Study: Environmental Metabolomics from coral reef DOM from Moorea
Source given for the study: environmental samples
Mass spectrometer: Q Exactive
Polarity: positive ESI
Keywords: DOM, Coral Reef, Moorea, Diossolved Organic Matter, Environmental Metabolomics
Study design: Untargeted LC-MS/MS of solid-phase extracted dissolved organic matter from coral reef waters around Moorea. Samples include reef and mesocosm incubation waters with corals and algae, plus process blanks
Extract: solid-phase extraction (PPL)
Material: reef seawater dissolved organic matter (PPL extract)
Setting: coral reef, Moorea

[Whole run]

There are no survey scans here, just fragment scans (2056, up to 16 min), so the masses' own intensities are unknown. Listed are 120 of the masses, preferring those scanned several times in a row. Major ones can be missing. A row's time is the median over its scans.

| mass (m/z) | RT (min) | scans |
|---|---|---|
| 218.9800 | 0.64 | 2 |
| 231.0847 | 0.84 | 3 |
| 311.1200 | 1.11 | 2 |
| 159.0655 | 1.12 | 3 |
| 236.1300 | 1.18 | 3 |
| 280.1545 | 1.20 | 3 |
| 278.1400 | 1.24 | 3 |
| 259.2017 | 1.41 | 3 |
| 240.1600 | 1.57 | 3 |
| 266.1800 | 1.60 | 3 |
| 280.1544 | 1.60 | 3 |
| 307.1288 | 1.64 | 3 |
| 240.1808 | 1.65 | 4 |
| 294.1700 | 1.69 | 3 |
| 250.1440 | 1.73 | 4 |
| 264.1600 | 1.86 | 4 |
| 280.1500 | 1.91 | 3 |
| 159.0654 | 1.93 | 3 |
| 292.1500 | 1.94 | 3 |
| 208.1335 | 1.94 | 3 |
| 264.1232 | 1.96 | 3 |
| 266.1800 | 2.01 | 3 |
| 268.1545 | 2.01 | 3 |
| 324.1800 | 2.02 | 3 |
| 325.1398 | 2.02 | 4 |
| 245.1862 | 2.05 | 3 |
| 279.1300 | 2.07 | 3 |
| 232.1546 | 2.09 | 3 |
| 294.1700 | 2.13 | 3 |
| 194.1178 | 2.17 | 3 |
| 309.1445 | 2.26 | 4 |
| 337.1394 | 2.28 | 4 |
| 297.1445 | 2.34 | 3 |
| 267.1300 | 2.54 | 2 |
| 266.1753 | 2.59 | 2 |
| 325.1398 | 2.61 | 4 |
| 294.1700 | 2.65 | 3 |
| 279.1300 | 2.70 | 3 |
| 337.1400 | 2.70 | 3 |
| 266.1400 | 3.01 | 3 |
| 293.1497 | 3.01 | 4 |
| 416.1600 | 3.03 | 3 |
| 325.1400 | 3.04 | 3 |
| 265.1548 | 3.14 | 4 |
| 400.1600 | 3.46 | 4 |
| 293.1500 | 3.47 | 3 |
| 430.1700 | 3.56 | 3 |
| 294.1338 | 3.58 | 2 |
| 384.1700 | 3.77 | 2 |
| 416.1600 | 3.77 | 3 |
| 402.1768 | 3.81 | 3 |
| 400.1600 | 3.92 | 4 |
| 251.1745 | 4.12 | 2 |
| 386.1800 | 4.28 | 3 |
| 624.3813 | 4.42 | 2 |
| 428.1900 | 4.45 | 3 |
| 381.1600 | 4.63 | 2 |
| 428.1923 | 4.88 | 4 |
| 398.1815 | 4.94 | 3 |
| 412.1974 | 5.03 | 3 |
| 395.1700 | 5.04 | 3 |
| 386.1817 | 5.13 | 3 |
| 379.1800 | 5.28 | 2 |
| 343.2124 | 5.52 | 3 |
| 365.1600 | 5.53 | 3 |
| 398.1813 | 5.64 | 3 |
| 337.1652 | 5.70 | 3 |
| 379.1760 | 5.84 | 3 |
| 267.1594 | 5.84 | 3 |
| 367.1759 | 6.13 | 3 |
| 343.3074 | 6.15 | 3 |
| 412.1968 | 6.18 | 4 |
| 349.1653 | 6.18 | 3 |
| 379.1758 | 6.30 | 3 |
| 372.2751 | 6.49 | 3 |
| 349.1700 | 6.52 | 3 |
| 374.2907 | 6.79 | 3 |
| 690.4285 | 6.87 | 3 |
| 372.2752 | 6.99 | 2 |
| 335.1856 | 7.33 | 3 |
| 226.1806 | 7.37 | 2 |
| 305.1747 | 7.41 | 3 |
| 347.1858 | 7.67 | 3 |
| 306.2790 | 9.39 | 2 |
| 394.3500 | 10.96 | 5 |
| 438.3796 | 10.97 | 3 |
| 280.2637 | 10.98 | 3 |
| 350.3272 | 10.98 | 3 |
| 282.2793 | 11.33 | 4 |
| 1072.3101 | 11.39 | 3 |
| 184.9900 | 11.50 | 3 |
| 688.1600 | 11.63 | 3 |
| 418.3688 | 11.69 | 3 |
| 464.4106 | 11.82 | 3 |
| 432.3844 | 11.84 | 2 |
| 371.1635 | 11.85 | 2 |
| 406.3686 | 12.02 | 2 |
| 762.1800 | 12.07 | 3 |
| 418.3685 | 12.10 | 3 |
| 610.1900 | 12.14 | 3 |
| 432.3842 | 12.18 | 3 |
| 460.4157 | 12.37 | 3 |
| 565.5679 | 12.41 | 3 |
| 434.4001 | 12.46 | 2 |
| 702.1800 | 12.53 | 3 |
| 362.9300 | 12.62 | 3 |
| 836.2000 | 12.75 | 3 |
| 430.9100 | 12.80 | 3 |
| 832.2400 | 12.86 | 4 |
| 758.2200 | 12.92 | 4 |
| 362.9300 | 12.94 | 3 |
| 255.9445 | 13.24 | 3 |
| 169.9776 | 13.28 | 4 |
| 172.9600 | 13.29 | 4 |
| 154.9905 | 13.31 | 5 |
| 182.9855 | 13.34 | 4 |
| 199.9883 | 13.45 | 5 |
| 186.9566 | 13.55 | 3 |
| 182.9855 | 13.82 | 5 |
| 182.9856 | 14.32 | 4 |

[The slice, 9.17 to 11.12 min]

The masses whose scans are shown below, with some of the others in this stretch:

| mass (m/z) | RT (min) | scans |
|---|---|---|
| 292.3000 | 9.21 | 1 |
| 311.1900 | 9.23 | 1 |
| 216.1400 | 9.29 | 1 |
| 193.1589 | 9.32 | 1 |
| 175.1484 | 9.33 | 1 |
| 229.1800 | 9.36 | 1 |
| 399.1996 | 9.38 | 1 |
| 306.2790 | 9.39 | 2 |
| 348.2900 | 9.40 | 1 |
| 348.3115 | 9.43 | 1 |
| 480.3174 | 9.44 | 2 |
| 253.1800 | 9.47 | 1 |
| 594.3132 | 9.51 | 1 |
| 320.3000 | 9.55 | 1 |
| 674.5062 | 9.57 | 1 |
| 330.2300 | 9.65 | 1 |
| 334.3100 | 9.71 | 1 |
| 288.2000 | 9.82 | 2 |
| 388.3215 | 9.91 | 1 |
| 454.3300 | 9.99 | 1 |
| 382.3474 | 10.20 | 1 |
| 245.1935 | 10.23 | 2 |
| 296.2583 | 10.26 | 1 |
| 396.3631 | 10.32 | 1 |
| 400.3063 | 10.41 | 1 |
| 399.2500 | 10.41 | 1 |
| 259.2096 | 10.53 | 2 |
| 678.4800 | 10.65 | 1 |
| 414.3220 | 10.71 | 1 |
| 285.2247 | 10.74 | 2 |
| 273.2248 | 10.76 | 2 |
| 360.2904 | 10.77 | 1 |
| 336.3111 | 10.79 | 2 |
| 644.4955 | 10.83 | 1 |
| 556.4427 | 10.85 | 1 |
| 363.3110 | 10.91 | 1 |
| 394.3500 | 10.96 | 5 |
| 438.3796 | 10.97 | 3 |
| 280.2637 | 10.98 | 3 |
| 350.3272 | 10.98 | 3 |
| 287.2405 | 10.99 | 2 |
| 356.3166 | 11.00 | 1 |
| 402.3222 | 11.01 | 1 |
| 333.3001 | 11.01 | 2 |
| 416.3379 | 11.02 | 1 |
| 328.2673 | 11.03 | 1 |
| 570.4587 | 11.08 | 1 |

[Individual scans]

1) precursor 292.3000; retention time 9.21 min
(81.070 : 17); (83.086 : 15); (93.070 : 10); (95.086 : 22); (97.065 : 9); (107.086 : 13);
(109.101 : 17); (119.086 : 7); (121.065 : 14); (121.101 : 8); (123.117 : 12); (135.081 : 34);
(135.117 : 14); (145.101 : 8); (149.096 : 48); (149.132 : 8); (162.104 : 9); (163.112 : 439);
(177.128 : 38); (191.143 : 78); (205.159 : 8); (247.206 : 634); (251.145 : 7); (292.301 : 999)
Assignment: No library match. No confident formula.

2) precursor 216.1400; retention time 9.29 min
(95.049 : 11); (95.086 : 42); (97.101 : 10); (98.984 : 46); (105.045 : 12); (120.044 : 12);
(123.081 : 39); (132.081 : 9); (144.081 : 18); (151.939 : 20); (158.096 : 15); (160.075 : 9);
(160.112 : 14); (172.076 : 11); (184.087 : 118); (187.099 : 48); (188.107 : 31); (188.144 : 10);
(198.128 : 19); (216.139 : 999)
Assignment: Ion C14H18NO+, likely [M+H]+ of C14H17NO; structure open. Estimated probability 0.78.
Fragment ions:
m/z 216.139 C14H18NO+ precursor
m/z 198.128 C14H16N+ loss of H2O
m/z 188.144 C13H18N+ loss of CO
m/z 188.107 C12H14NO+ loss of C2H4
m/z 187.099 C12H13NO+•
m/z 172.076 C11H10NO+ loss of C3H8
m/z 160.112 C11H14N+ loss of C3H4O
m/z 160.075 C10H10NO+ loss of C4H8
m/z 158.096 C11H12N+ loss of C3H6O
m/z 144.081 C10H10N+ loss of C4H8O
m/z 132.081 C9H10N+ loss of C5H8O
m/z 123.081 C8H11O+ loss of C6H7N
m/z 120.044 C7H6NO+ loss of C7H12
m/z 97.101 C7H13+ loss of C7H5NO
m/z 95.086 C7H11+ loss of C7H7NO
m/z 95.049 C6H7O+ loss of C8H11N

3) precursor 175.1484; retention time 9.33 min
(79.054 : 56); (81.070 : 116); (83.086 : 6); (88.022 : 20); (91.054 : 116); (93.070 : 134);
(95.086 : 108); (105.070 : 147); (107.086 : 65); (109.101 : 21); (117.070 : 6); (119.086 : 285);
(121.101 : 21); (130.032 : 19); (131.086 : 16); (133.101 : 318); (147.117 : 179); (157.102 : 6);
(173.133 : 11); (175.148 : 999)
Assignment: Composition C13H19+; not identified further. Estimated probability 1.00.
Fragment ions:
m/z 175.148 C13H19+ precursor
m/z 147.117 C11H15+ loss of C2H4
m/z 133.101 C10H13+ loss of C3H6
m/z 131.086 C10H11+ loss of C3H8
m/z 121.101 C9H13+ loss of C4H6
m/z 119.086 C9H11+ loss of C4H8
m/z 109.101 C8H13+ loss of C5H6
m/z 107.086 C8H11+ loss of C5H8
m/z 105.070 C8H9+ loss of C5H10
m/z 95.086 C7H11+ loss of C6H8
m/z 93.070 C7H9+ loss of C6H10
m/z 91.054 C7H7+ loss of C6H12
m/z 81.070 C6H9+ loss of C7H10
m/z 79.054 C6H7+ loss of C7H12

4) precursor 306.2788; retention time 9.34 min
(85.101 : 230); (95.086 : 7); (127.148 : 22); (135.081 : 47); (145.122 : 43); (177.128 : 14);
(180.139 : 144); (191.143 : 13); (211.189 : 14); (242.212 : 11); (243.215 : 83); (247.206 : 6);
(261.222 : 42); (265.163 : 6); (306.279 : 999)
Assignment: Ion C20H36NO+, likely [M+H]+ of C20H35NO; structure open. Estimated probability 0.78. Class: Benzene and substituted derivatives.
Fragment ions:
m/z 306.279 C20H36NO+ precursor
m/z 261.222 C18H29O+ loss of C2H7N
m/z 191.143 C13H19O+ loss of C7H17N
m/z 180.139 C11H18NO+ loss of C9H18
m/z 177.128 C12H17O+ loss of C8H19N
m/z 135.081 C9H11O+ loss of C11H25N
m/z 127.148 C9H19+ loss of C11H17NO
m/z 85.101 C6H13+

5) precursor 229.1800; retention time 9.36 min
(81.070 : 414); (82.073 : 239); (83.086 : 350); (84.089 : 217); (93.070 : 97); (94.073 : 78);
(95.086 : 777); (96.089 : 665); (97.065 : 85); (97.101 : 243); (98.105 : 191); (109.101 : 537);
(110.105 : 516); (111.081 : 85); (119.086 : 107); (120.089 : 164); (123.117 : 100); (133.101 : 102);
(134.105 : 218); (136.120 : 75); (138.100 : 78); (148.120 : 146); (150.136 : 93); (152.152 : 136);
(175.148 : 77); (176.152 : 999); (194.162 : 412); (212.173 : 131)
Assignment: Ion C13H25O3+, likely [M+H]+ of C13H24O3; structure open. Some main peaks are unassigned, so the spectrum may be mixed.

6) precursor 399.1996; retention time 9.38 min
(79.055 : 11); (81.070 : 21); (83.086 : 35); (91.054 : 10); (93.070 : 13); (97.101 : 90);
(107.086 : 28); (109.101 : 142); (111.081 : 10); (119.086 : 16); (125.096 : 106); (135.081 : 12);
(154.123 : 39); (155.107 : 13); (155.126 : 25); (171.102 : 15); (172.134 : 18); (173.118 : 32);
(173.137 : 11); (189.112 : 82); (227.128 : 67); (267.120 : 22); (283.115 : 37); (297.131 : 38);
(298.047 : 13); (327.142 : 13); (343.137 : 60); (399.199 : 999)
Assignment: Tentative composition C18H32NaO8+. Estimated probability 0.83.
Fragment ions:
m/z 399.199 C18H32NaO8+ precursor
m/z 343.137 C14H24NaO8+ loss of C4H8
m/z 327.142 C14H24NaO7+ loss of C4H8O
m/z 297.131 C13H22NaO6+ loss of C5H10O2
m/z 283.115 C12H20NaO6+ loss of C6H12O2
m/z 267.120 C12H20NaO5+ loss of C6H12O3
m/z 227.128 C12H19O4+ loss of C6H13NaO4
m/z 189.112 C9H17O4+
m/z 173.118 C9H17O3+
m/z 171.102 C9H15O3+
m/z 155.107 C9H15O2+
m/z 135.081 C9H11O+
m/z 125.096 C8H13O+
m/z 119.086 C9H11+
m/z 111.081 C7H11O+
m/z 109.101 C8H13+
m/z 107.086 C8H11+
m/z 97.101 C7H13+
m/z 93.070 C7H9+
m/z 91.054 C7H7+
m/z 83.086 C6H11+
m/z 81.070 C6H9+
m/z 79.055 C6H7+

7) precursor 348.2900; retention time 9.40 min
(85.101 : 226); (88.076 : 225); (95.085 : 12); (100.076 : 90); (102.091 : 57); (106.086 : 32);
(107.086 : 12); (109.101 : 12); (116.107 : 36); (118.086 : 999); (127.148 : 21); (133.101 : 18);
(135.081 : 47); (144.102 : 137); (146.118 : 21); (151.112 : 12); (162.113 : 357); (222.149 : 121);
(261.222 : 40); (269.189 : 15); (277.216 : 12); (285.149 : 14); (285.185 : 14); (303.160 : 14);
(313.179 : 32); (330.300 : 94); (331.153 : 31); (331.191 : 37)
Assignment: Composition C22H38NO2+; not identified further. Estimated probability 0.98. Class: Benzene and substituted derivatives. A better scan would help confirm this.
Fragment ions:
m/z 261.222 C18H29O+ loss of C4H9NO
m/z 222.149 C13H20NO2+ loss of C9H18
m/z 144.102 C7H14NO2+
m/z 135.081 C9H11O+
m/z 118.086 C5H12NO2+
m/z 102.091 C5H12NO+
m/z 100.076 C5H10NO+
m/z 88.076 C4H10NO+
m/z 85.101 C6H13+

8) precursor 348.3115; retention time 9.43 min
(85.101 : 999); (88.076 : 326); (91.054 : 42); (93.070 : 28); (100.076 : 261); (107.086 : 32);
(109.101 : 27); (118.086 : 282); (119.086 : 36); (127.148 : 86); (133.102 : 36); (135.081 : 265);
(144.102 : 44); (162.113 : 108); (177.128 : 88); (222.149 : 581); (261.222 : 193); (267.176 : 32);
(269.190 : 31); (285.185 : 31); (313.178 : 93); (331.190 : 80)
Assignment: Ion C19H42NO4+, likely [M+H]+ of C19H41NO4; structure open. Estimated probability 0.87.
Possible structures for C19H41NO4 [M+H]+ (probability):
27% 1-[bis(2-hydroxyethyl)amino]-3-dodecoxypropan-2-ol, CCCCCCCCCCCCOCC(O)CN(CCO)CCO
73% none of these
Fragment ions:
m/z 177.128 C12H17O+
m/z 162.113 C7H16NO3+ loss of C12H26O
m/z 144.102 C7H14NO2+
m/z 135.081 C9H11O+
m/z 127.148 C9H19+
m/z 118.086 C5H12NO2+
m/z 100.076 C5H10NO+
m/z 91.054 C7H7+
m/z 88.076 C4H10NO+
m/z 85.101 C6H13+

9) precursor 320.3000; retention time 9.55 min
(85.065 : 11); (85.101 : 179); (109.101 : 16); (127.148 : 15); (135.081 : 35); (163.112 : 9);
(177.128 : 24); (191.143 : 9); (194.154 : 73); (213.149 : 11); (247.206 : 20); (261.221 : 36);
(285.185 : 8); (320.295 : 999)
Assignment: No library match. No confident formula. Fragments with one fitting formula: 109.101 C8H13+, 85.101 C6H13+, 85.065 C5H9O+.

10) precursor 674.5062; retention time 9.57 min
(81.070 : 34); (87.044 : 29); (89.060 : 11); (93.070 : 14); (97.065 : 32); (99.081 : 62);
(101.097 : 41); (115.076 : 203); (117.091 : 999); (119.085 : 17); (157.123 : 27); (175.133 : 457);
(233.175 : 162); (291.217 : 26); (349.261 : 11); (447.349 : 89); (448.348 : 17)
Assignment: [M+NH4]+ of C33H68O12, probably PPG (11), CC(O)COC(C)COC(C)COC(C)COC(C)COC(C)COC(C)COC(C)COC(C)COC(C)COC(C)CO. Estimated probability 0.71.
Possible structures for C33H68O12 [M+NH4]+ (probability):
71% PPG (11), CC(O)COC(C)COC(C)COC(C)COC(C)COC(C)COC(C)COC(C)COC(C)COC(C)COC(C)CO
29% none of these
Fragment ions:
m/z 233.175 C12H25O4+
m/z 175.133 C9H19O3+
m/z 117.091 C6H13O2+
m/z 115.076 C6H11O2+
m/z 101.097 C6H13O+
m/z 99.081 C6H11O+

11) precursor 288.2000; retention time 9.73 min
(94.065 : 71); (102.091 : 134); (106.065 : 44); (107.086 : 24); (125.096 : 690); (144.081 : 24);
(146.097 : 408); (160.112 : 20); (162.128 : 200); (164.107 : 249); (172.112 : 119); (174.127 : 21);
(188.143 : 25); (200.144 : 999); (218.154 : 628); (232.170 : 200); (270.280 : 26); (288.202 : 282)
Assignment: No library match. No confident formula. Fragments with one fitting formula: 125.096 C8H13O+, 102.091 C5H12NO+.

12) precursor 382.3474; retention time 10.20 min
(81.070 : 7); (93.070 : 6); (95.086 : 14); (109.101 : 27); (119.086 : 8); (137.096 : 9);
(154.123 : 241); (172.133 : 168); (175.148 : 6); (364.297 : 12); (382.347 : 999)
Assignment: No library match. No confident formula. Fragments with one fitting formula: 172.133 C9H18NO2+, 154.123 C9H16NO+, 109.101 C8H13+, 95.086 C7H11+.

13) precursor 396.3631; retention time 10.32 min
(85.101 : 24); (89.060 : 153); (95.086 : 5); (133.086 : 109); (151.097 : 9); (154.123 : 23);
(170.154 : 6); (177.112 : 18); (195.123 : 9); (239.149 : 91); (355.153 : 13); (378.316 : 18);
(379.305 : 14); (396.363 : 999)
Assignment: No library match. No confident formula. Fragments with one fitting formula: 154.123 C9H16NO+, 151.097 C6H15O4+, 133.086 C6H13O3+, 89.060 C4H9O2+, 85.101 C6H13+. Commonly read as 133.086 (polyethylene glycol unit), 89.060 (polyethylene glycol unit), though other structures fit.

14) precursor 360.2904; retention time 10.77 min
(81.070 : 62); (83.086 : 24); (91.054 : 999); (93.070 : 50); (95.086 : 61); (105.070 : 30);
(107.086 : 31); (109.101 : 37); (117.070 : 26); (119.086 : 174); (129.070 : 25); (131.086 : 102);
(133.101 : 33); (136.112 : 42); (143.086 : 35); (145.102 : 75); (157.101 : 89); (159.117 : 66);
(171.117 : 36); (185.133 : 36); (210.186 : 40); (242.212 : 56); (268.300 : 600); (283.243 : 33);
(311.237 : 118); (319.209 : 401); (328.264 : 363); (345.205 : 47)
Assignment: Tentative composition C23H38NO2+. Estimated probability 0.77.
Fragment ions:
m/z 328.264 C22H34NO+ loss of CH4O
m/z 311.237 C22H31O+
m/z 242.212 C14H28NO2+ loss of C9H10
m/z 210.186 C13H24NO+ loss of C10H14O
m/z 159.117 C12H15+
m/z 157.101 C12H13+
m/z 145.102 C11H13+
m/z 136.112 C9H14N+
m/z 131.086 C10H11+
m/z 119.086 C9H11+
m/z 95.086 C7H11+
m/z 93.070 C7H9+
m/z 91.054 C7H7+
m/z 81.070 C6H9+

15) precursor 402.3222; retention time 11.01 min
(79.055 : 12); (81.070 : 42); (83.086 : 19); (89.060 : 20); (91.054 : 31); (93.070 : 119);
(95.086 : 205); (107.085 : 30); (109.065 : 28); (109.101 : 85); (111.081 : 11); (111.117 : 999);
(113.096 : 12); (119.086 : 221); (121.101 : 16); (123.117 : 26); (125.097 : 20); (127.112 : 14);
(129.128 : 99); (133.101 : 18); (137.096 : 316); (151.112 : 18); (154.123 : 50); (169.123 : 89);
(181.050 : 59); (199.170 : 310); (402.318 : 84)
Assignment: Tentative composition C22H44NO5+. Estimated probability 0.80.
Fragment ions:
m/z 402.318 C22H44NO5+ precursor
m/z 199.170 C12H23O2+
m/z 169.123 C10H17O2+
m/z 154.123 C9H16NO+
m/z 137.096 C9H13O+
m/z 129.128 C8H17O+
m/z 119.086 C9H11+
m/z 111.117 C8H15+
m/z 109.101 C8H13+
m/z 95.086 C7H11+
m/z 93.070 C7H9+
m/z 81.070 C6H9+

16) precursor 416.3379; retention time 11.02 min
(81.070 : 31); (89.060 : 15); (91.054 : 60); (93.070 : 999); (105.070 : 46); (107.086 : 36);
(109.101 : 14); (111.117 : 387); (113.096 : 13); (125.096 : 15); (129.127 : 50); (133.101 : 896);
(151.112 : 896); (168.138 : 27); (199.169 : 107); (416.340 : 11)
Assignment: Tentative composition C23H46NO5+. This ion alone may not settle the call. Estimated probability 0.79.
Fragment ions:
m/z 416.340 C23H46NO5+ precursor
m/z 199.169 C12H23O2+
m/z 151.112 C10H15O+
m/z 133.101 C10H13+
m/z 129.127 C8H17O+
m/z 111.117 C8H15+
m/z 105.070 C8H9+
m/z 93.070 C7H9+
m/z 91.054 C7H7+

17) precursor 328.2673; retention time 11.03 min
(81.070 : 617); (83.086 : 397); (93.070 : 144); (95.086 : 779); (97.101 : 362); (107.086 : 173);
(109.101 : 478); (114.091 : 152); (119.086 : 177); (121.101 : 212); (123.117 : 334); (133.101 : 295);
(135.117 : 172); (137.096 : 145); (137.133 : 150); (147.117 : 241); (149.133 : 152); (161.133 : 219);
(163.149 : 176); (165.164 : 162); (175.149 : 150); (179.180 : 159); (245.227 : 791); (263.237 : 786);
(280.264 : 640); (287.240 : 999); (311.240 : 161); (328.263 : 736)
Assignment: Composition C19H38NOS+; not identified further. This ion alone may not settle the call. Estimated probability 0.96.
Fragment ions:
m/z 311.240 C19H35OS+ loss of NH3
m/z 287.240 C17H35OS+ loss of C2H3N
m/z 280.264 C18H34NO+ loss of CH4S
m/z 263.237 C18H31O+
m/z 245.227 C18H29+
m/z 179.180 C13H23+ loss of C6H15NOS
m/z 175.149 C13H19+
m/z 165.164 C12H21+ loss of C7H17NOS
m/z 163.149 C12H19+
m/z 161.133 C12H17+
m/z 149.133 C11H17+
m/z 147.117 C11H15+
m/z 137.133 C10H17+ loss of C9H21NOS
m/z 137.096 C9H13O+
m/z 135.117 C10H15+
m/z 133.101 C10H13+
m/z 123.117 C9H15+
m/z 121.101 C9H13+
m/z 119.086 C9H11+
m/z 114.091 C6H12NO+
m/z 109.101 C8H13+
m/z 107.086 C8H11+
m/z 97.101 C7H13+
m/z 95.086 C7H11+
m/z 93.070 C7H9+
m/z 83.086 C6H11+
m/z 81.070 C6H9+

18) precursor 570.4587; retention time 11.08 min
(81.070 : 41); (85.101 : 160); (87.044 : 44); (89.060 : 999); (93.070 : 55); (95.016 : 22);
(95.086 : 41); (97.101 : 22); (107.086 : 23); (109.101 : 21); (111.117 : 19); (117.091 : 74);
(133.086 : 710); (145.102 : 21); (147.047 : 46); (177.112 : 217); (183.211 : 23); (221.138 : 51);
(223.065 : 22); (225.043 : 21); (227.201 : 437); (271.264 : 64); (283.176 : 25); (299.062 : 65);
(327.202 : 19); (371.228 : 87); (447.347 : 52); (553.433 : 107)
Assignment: Ion C29H64NO9+, likely [M+NH4]+ of C29H60O9; structure open. Estimated probability 0.95.
Fragment ions:
m/z 371.228 C16H35O9+ loss of C13H29N
m/z 271.264 C17H35O2+
m/z 227.201 C14H27O2+
m/z 221.138 C10H21O5+
m/z 177.112 C8H17O4+
m/z 133.086 C6H13O3+
m/z 117.091 C6H13O2+
m/z 95.086 C7H11+
m/z 93.070 C7H9+
m/z 89.060 C4H9O2+
m/z 87.044 C4H7O2+
m/z 85.101 C6H13+
m/z 81.070 C6H9+

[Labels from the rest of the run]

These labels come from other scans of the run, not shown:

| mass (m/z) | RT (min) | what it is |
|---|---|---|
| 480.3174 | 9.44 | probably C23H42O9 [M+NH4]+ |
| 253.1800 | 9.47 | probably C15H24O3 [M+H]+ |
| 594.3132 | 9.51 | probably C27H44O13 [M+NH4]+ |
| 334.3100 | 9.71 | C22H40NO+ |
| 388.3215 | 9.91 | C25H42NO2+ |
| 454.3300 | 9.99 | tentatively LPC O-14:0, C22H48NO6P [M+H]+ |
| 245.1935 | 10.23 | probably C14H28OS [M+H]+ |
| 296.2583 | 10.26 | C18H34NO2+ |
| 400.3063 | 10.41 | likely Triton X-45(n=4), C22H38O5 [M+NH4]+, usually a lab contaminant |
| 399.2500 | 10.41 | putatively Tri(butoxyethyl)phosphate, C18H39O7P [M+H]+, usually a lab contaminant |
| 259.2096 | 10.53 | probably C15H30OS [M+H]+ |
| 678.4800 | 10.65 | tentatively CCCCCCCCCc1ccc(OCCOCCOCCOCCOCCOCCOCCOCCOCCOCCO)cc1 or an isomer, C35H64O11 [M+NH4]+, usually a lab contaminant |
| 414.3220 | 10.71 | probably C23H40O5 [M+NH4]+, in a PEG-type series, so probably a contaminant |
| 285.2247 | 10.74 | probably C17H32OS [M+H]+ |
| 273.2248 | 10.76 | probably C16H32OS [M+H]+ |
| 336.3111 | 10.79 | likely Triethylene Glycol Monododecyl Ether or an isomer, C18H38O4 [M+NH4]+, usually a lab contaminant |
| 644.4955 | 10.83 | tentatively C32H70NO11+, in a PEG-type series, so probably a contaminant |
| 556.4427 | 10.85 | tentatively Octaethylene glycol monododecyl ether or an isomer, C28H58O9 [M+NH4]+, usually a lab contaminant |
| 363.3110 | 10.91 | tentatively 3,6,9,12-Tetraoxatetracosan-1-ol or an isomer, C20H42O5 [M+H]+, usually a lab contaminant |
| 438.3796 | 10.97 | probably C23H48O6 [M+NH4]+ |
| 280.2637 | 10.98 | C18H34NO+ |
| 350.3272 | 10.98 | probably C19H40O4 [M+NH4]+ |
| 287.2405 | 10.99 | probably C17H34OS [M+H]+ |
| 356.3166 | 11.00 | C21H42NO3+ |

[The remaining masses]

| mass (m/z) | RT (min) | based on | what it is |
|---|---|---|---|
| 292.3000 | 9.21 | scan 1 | unassigned |
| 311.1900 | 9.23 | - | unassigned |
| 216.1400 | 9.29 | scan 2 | probably C14H17NO [M+H]+ |
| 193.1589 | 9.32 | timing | probably [M+H-2H2O]+ of the molecule that gives 229.1800 (C13H24O3) |
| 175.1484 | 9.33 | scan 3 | C13H19+ |
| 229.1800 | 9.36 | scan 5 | probably C13H24O3 [M+H]+ (the spectrum may be mixed) |
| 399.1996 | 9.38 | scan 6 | tentatively C18H32NaO8+ |
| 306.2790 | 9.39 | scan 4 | probably C20H35NO [M+H]+ |
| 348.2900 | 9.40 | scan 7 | probably C22H38NO2+ |
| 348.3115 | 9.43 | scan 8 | probably C19H41NO4 [M+H]+ |
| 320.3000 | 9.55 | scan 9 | unassigned |
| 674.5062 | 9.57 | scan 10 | likely PPG (11), C33H68O12 [M+NH4]+, usually a lab contaminant |
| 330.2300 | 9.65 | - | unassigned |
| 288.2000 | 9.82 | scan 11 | unassigned |
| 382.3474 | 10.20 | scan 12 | unassigned |
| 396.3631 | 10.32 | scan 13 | unassigned |
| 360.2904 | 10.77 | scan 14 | tentatively C23H38NO2+ |
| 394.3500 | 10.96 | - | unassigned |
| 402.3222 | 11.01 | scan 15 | tentatively C22H44NO5+ |
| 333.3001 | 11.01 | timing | probably [M+H]+ of the molecule that gives 350.3272 (C19H40O4) |
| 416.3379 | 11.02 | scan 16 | tentatively C23H46NO5+ |
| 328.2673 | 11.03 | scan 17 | probably C19H38NOS+ |
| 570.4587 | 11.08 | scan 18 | probably C29H60O9 [M+NH4]+ |

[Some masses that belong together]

- At 9.36 min, 2 masses probably come from one molecule, C13H24O3: 229.1800 [M+H]+ and 193.1589 [M+H-2H2O]+.
- At 10.98 min, 2 masses probably come from one molecule, C19H40O4: 350.3272 [M+NH4]+ and 333.3001 [M+H]+.